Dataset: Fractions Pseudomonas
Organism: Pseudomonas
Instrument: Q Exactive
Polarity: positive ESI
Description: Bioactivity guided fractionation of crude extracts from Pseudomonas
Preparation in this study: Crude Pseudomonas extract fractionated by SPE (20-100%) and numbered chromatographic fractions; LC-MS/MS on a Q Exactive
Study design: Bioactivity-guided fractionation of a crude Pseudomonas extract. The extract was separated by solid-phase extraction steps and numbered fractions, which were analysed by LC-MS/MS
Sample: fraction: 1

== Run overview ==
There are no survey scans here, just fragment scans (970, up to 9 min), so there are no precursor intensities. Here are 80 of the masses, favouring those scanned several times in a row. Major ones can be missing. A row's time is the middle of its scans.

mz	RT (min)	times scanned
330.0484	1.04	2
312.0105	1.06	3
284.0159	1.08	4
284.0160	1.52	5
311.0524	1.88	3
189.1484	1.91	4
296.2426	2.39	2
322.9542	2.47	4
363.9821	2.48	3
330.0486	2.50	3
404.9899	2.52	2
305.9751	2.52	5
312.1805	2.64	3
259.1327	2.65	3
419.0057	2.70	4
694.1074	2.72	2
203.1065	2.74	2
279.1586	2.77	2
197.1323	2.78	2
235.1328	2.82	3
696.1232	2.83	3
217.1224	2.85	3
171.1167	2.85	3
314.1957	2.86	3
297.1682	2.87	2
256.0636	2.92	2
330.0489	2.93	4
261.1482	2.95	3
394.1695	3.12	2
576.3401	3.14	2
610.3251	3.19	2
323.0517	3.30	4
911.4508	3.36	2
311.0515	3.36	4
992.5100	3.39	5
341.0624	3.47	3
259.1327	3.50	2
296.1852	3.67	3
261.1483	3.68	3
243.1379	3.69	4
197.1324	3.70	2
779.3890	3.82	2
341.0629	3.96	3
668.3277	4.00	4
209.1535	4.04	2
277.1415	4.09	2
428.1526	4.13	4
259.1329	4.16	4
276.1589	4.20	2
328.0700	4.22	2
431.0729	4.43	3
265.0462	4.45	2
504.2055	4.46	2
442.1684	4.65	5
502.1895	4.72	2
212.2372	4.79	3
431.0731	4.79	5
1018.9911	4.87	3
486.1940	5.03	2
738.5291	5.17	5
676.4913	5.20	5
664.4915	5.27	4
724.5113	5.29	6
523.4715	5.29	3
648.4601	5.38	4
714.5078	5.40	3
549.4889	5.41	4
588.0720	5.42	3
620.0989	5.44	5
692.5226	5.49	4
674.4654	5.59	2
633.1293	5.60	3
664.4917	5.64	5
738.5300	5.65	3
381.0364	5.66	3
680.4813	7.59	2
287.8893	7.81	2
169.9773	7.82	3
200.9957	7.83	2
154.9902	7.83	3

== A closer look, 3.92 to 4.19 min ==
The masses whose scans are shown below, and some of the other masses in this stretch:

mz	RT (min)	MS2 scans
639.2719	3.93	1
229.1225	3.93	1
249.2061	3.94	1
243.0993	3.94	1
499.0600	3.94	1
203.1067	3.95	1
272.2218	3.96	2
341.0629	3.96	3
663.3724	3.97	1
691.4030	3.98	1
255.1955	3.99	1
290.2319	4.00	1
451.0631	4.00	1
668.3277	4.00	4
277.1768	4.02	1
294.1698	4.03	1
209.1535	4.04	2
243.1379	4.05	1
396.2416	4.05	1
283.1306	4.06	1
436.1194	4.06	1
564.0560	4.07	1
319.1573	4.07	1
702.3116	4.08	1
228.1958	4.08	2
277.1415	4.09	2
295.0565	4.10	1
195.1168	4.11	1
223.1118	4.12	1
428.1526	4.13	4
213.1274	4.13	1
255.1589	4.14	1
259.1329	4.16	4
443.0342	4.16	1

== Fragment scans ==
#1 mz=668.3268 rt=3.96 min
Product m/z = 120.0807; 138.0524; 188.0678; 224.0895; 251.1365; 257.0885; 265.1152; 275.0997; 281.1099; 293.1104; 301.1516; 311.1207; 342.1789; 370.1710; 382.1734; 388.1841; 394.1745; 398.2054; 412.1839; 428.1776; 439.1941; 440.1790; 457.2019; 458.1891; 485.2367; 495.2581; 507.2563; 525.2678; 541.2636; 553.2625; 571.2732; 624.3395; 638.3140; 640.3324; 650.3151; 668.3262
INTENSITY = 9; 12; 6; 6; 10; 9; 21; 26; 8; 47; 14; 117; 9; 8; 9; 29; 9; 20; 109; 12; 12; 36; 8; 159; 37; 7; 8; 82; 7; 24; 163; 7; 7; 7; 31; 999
Likely formula C32H47N5O9 ([M+Na]+, ion C32H47N5NaO9+). Estimated probability 1.00. Likely class: Polypeptides.
Assigned peaks:
- 120.0807 C8H10N+
- 138.0524 C5H9NNaO2+
- 251.1365 C11H20N2NaO3+
- 342.1789 C17H25N3NaO3+
- 457.2019 C29H29O5+
- 485.2367 C23H34N4NaO6+
- 525.2678 C26H38N4NaO6+
- 553.2625 C27H38N4NaO7+
- 571.2732 C27H40N4NaO8+
- 638.3140 C31H45N5NaO8+
- 640.3324 C31H47N5NaO8+
- 650.3151 C32H45N5NaO8+
- 668.3262 C32H47N5NaO9+ (precursor)

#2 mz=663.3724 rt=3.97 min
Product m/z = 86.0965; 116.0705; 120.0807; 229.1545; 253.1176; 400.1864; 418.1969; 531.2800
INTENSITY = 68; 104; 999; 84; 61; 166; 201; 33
Appears at about the same time as scan 1, and the two masses fit one molecule, C32H47N5O9, as [M+Na]+ there and [M+NH4]+ here. That would make the ion C32H51N6O9+.
Assigned peaks:
- 86.0965 C5H12N+
- 116.0705 C5H10NO2+
- 120.0807 C8H10N+
- 229.1545 C11H21N2O3+
- 253.1176 C12H17N2O4+
- 400.1864 C21H26N3O5+
- 418.1969 C21H28N3O6+

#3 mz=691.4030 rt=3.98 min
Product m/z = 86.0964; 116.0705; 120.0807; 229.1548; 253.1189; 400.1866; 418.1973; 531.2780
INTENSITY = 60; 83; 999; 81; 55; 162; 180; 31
By mass alone: 120.0807 C8H10N+, 116.0705 C5H10NO2+, 86.0964 C5H12N+. Often a marker: 120.0807 (phenylalanine immonium); isomers are possible.

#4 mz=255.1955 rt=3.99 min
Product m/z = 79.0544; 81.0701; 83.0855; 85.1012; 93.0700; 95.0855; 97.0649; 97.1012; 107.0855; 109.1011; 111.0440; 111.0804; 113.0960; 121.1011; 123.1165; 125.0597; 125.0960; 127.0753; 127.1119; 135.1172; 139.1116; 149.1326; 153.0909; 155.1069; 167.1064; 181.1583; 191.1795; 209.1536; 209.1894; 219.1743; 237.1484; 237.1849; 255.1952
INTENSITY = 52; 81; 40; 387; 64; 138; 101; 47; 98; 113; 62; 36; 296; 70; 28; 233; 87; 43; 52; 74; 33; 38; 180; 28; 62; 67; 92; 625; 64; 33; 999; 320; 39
Composition C15H27O3+; not identified further. Estimated probability 0.99.
Assigned peaks:
- 79.0544 C6H7+
- 81.0701 C6H9+
- 83.0855 C6H11+
- 85.1012 C6H13+
- 93.0700 C7H9+
- 95.0855 C7H11+
- 97.0649 C6H9O+
- 97.1012 C7H13+
- 107.0855 C8H11+
- 109.1011 C8H13+
- 111.0440 C6H7O2+
- 113.0960 C7H13O+
- 121.1011 C9H13+
- 125.0597 C7H9O2+
- 125.0960 C8H13O+
- 127.0753 C7H11O2+
- 127.1119 C8H15O+
- 135.1172 C10H15+
- 153.0909 C9H13O2+
- 167.1064 C10H15O2+
- 181.1583 C12H21O+
- 191.1795 C14H23+
- 209.1536 C13H21O2+
- 209.1894 C14H25O+
- 237.1849 C15H25O2+
- 255.1952 C15H27O3+ (precursor)

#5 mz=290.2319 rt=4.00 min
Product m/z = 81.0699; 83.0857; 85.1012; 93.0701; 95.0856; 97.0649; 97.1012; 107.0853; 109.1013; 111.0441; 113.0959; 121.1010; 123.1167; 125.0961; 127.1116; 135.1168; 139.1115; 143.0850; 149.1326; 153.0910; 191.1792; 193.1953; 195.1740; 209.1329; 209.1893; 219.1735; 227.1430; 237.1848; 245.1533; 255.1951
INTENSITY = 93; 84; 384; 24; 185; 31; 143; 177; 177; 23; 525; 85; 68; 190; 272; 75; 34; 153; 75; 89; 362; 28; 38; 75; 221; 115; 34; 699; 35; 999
Ion formula probably C15H32NO4+. Estimated probability 0.85.
Assigned peaks:
- 81.0699 C6H9+
- 83.0857 C6H11+
- 85.1012 C6H13+
- 95.0856 C7H11+
- 97.1012 C7H13+
- 107.0853 C8H11+
- 109.1013 C8H13+
- 113.0959 C7H13O+
- 121.1010 C9H13+
- 123.1167 C9H15+
- 125.0961 C8H13O+
- 127.1116 C8H15O+
- 135.1168 C10H15+
- 143.0850 C11H11+
- 149.1326 C11H17+
- 153.0910 C9H13O2+
- 191.1792 C14H23+
- 209.1893 C14H25O+
- 219.1735 C15H23O+
- 237.1848 C15H25O2+
- 255.1951 C15H27O3+

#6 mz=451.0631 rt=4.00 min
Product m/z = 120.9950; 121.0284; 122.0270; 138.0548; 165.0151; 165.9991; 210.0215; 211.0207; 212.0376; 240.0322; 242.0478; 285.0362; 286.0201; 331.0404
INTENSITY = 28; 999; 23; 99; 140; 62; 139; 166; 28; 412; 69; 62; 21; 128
Ranked ion formulas (unconfirmed): C19H19N2O7S2+, score 0.59. The first would be C19H18N2O7S2 as [M+H]+. If C19H19N2O7S2+: peaks explained: 331.0404 C12H15N2O5S2+, 285.0362 C11H13N2O3S2+, 242.0478 C10H12NO4S+, 240.0322 C10H10NO4S+, 210.0215 C9H8NO3S+, 138.0548 C7H8NO2+, 121.0284 C7H5O2+.

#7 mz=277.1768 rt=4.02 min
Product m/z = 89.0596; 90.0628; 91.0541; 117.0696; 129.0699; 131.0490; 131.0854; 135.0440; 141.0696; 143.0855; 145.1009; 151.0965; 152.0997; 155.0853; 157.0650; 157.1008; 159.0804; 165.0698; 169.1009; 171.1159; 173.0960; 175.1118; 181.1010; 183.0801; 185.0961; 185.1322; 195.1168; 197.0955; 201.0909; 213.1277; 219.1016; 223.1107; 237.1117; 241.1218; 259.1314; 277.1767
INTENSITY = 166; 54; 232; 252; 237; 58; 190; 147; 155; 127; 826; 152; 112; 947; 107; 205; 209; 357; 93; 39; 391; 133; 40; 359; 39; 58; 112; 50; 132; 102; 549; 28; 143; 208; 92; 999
Composition C15H26NaO3+; not identified further. This ion alone may not settle the call.

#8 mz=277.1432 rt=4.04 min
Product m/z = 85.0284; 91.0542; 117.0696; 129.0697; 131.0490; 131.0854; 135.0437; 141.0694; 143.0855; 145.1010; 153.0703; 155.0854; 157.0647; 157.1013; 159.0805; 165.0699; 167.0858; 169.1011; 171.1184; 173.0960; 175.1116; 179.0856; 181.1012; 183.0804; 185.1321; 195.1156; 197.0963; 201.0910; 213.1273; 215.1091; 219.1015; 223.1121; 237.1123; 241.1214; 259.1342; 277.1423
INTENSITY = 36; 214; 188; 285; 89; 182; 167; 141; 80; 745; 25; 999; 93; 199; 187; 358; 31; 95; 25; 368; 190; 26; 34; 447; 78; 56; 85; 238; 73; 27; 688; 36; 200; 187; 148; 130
Composition C16H21O4+; not identified further. Estimated probability 0.99.
Assigned peaks:
- 91.0542 C7H7+
- 117.0696 C9H9+
- 129.0697 C10H9+
- 131.0490 C9H7O+
- 131.0854 C10H11+
- 135.0437 C8H7O2+
- 141.0694 C11H9+
- 143.0855 C11H11+
- 145.1010 C11H13+
- 155.0854 C12H11+
- 157.0647 C11H9O+
- 157.1013 C12H13+
- 159.0805 C11H11O+
- 165.0699 C13H9+
- 169.1011 C13H13+
- 173.0960 C12H13O+
- 175.1116 C12H15O+
- 183.0804 C13H11O+
- 185.1321 C14H17+
- 197.0963 C14H13O+
- 201.0910 C13H13O2+
- 213.1273 C15H17O+
- 219.1015 C13H15O3+
- 237.1123 C13H17O4+
- 241.1214 C16H17O2+
- 277.1423 C16H21O4+ (precursor)

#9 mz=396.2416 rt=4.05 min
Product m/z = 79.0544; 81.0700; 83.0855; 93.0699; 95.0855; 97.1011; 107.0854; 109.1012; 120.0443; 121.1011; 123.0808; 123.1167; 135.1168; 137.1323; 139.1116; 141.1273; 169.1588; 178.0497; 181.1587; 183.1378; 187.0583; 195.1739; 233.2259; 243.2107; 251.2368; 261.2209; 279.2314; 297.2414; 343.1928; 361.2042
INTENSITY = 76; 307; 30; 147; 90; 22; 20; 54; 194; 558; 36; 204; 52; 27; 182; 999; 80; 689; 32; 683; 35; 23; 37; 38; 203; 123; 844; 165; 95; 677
Losses from the precursor: H2O + NH3 to 361.2042. By mass alone: 169.1588 C11H21O+, 141.1273 C9H17O+, 139.1116 C9H15O+, 135.1168 C10H15+, 123.1167 C9H15+, 121.1011 C9H13+, 109.1012 C8H13+, 95.0855 C7H11+, 93.0699 C7H9+, 81.0700 C6H9+, 79.0544 C6H7+. Ranked ion formulas (unconfirmed): C18H38NO6S+, score 0.42.

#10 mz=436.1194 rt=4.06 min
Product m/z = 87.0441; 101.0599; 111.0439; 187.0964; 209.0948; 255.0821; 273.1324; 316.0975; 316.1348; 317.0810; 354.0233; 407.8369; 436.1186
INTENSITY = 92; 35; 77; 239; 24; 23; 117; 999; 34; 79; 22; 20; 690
Ranked ion formulas (unconfirmed): C15H22N3O12+, score 0.71. The first would be C15H21N3O12 as [M+H]+. If C15H22N3O12+: assigned ions: 316.0975 C8H18N3O10+, 273.1324 C13H21O6+, 187.0964 C9H15O4+, 111.0439 C6H7O2+, 87.0441 C4H7O2+.

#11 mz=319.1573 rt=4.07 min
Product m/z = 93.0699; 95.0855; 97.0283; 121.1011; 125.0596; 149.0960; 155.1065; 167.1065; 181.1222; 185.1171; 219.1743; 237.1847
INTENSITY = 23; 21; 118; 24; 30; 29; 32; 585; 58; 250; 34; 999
Ion formula probably C15H27O5S+. Estimated probability 0.50.
Assigned peaks:
- 97.0283 C5H5O2+
- 167.1065 C10H15O2+
- 181.1222 C11H17O2+
- 185.1171 C10H17O3+
- 237.1847 C15H25O2+

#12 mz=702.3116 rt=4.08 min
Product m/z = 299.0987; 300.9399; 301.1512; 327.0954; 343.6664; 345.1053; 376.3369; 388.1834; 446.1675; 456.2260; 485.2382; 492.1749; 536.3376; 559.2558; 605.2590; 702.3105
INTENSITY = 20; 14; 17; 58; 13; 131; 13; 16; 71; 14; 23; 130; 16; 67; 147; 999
Likely formula C35H45N5O9 ([M+Na]+, ion C35H45N5NaO9+). Estimated probability 0.99. Likely class: Carboxylic acids and derivatives.
Assigned peaks:
- 327.0954 C15H16N2NaO5+
- 702.3105 C35H45N5NaO9+ (precursor)

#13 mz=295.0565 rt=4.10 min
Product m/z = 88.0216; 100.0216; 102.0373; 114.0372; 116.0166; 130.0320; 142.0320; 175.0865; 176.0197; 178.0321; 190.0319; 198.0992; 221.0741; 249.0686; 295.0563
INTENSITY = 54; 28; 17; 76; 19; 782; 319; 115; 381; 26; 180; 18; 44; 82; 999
Likely formula C13H14N2O2S2 ([M+H]+, ion C13H15N2O2S2+). Estimated probability 0.89.
Assigned peaks:
- 88.0216 C3H6NS+
- 114.0372 C5H8NS+
- 130.0320 C5H8NOS+
- 142.0320 C6H8NOS+
- 175.0865 C10H11N2O+
- 176.0197 C6H10NOS2+
- 190.0319 C10H8NOS+
- 221.0741 C11H13N2OS+
- 249.0686 C12H13N2O2S+
- 295.0563 C13H15N2O2S2+ (precursor)
Chance of each structure for C13H14N2O2S2 [M+H]+:
- CN1C(=O)CSC1C1CSC(c2ccccc2O)=N1 (in silico) (19%)
- other (81%)

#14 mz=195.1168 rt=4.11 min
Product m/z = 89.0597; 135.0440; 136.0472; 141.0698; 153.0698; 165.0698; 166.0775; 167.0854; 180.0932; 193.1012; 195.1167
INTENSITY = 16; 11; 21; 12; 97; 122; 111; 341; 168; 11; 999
Composition C15H15+; not identified further. Estimated probability 1.00.
Assigned peaks:
- 153.0698 C12H9+
- 165.0698 C13H9+
- 166.0775 C13H10+•
- 167.0854 C13H11+
- 180.0932 C14H12+•
- 195.1167 C15H15+ (precursor)

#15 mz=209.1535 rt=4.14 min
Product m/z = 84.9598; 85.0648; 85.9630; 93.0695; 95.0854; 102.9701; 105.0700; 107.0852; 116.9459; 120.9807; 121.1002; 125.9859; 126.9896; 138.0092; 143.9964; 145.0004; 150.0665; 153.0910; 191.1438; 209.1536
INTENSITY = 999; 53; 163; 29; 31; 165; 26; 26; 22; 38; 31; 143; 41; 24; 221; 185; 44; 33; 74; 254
Ion formula probably C13H21O2+. This scan alone may not settle the call. Some main peaks are unassigned, so the spectrum may be mixed.

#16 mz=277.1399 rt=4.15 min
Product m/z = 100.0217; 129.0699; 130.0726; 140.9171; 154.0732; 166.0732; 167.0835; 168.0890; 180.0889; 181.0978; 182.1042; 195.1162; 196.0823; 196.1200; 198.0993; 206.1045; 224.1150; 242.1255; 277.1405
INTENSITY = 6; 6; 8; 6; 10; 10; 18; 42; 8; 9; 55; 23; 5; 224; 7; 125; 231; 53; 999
Composition C14H22NaO4+; not identified further. This ion alone may not settle the call.

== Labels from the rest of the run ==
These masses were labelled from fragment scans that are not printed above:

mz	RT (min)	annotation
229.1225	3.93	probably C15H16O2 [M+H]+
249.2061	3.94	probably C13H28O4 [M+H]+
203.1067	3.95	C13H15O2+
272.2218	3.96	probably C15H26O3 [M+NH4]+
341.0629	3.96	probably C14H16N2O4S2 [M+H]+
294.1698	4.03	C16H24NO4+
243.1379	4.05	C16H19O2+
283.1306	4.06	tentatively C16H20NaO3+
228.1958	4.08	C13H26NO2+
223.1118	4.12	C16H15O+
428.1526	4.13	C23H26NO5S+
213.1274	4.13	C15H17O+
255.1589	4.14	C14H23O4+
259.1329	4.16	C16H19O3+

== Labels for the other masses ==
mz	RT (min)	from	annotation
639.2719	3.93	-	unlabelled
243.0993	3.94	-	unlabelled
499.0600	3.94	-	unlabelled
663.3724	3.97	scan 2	probably C32H47N5O9 [M+NH4]+
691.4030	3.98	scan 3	unlabelled
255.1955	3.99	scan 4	C15H27O3+
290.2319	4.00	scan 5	tentatively C15H32NO4+
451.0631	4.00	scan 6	unlabelled
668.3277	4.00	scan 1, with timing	probably [M+Na]+ of the molecule that gives 663.3724 (C32H47N5O9)
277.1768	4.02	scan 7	probably C15H26NaO3+
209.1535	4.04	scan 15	tentatively C13H21O2+ (the spectrum may be mixed)
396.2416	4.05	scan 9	unlabelled
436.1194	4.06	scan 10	unlabelled
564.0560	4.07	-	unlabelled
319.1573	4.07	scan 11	tentatively C15H27O5S+
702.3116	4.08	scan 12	probably C35H45N5O9 [M+Na]+
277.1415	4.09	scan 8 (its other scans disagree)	C16H21O4+
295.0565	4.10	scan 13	probably C13H14N2O2S2 [M+H]+
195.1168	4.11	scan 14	C15H15+
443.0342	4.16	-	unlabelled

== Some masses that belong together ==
- At 3.97 min, 2 masses probably come from one molecule, C32H47N5O9: 663.3724 [M+NH4]+ and 668.3277 [M+Na]+.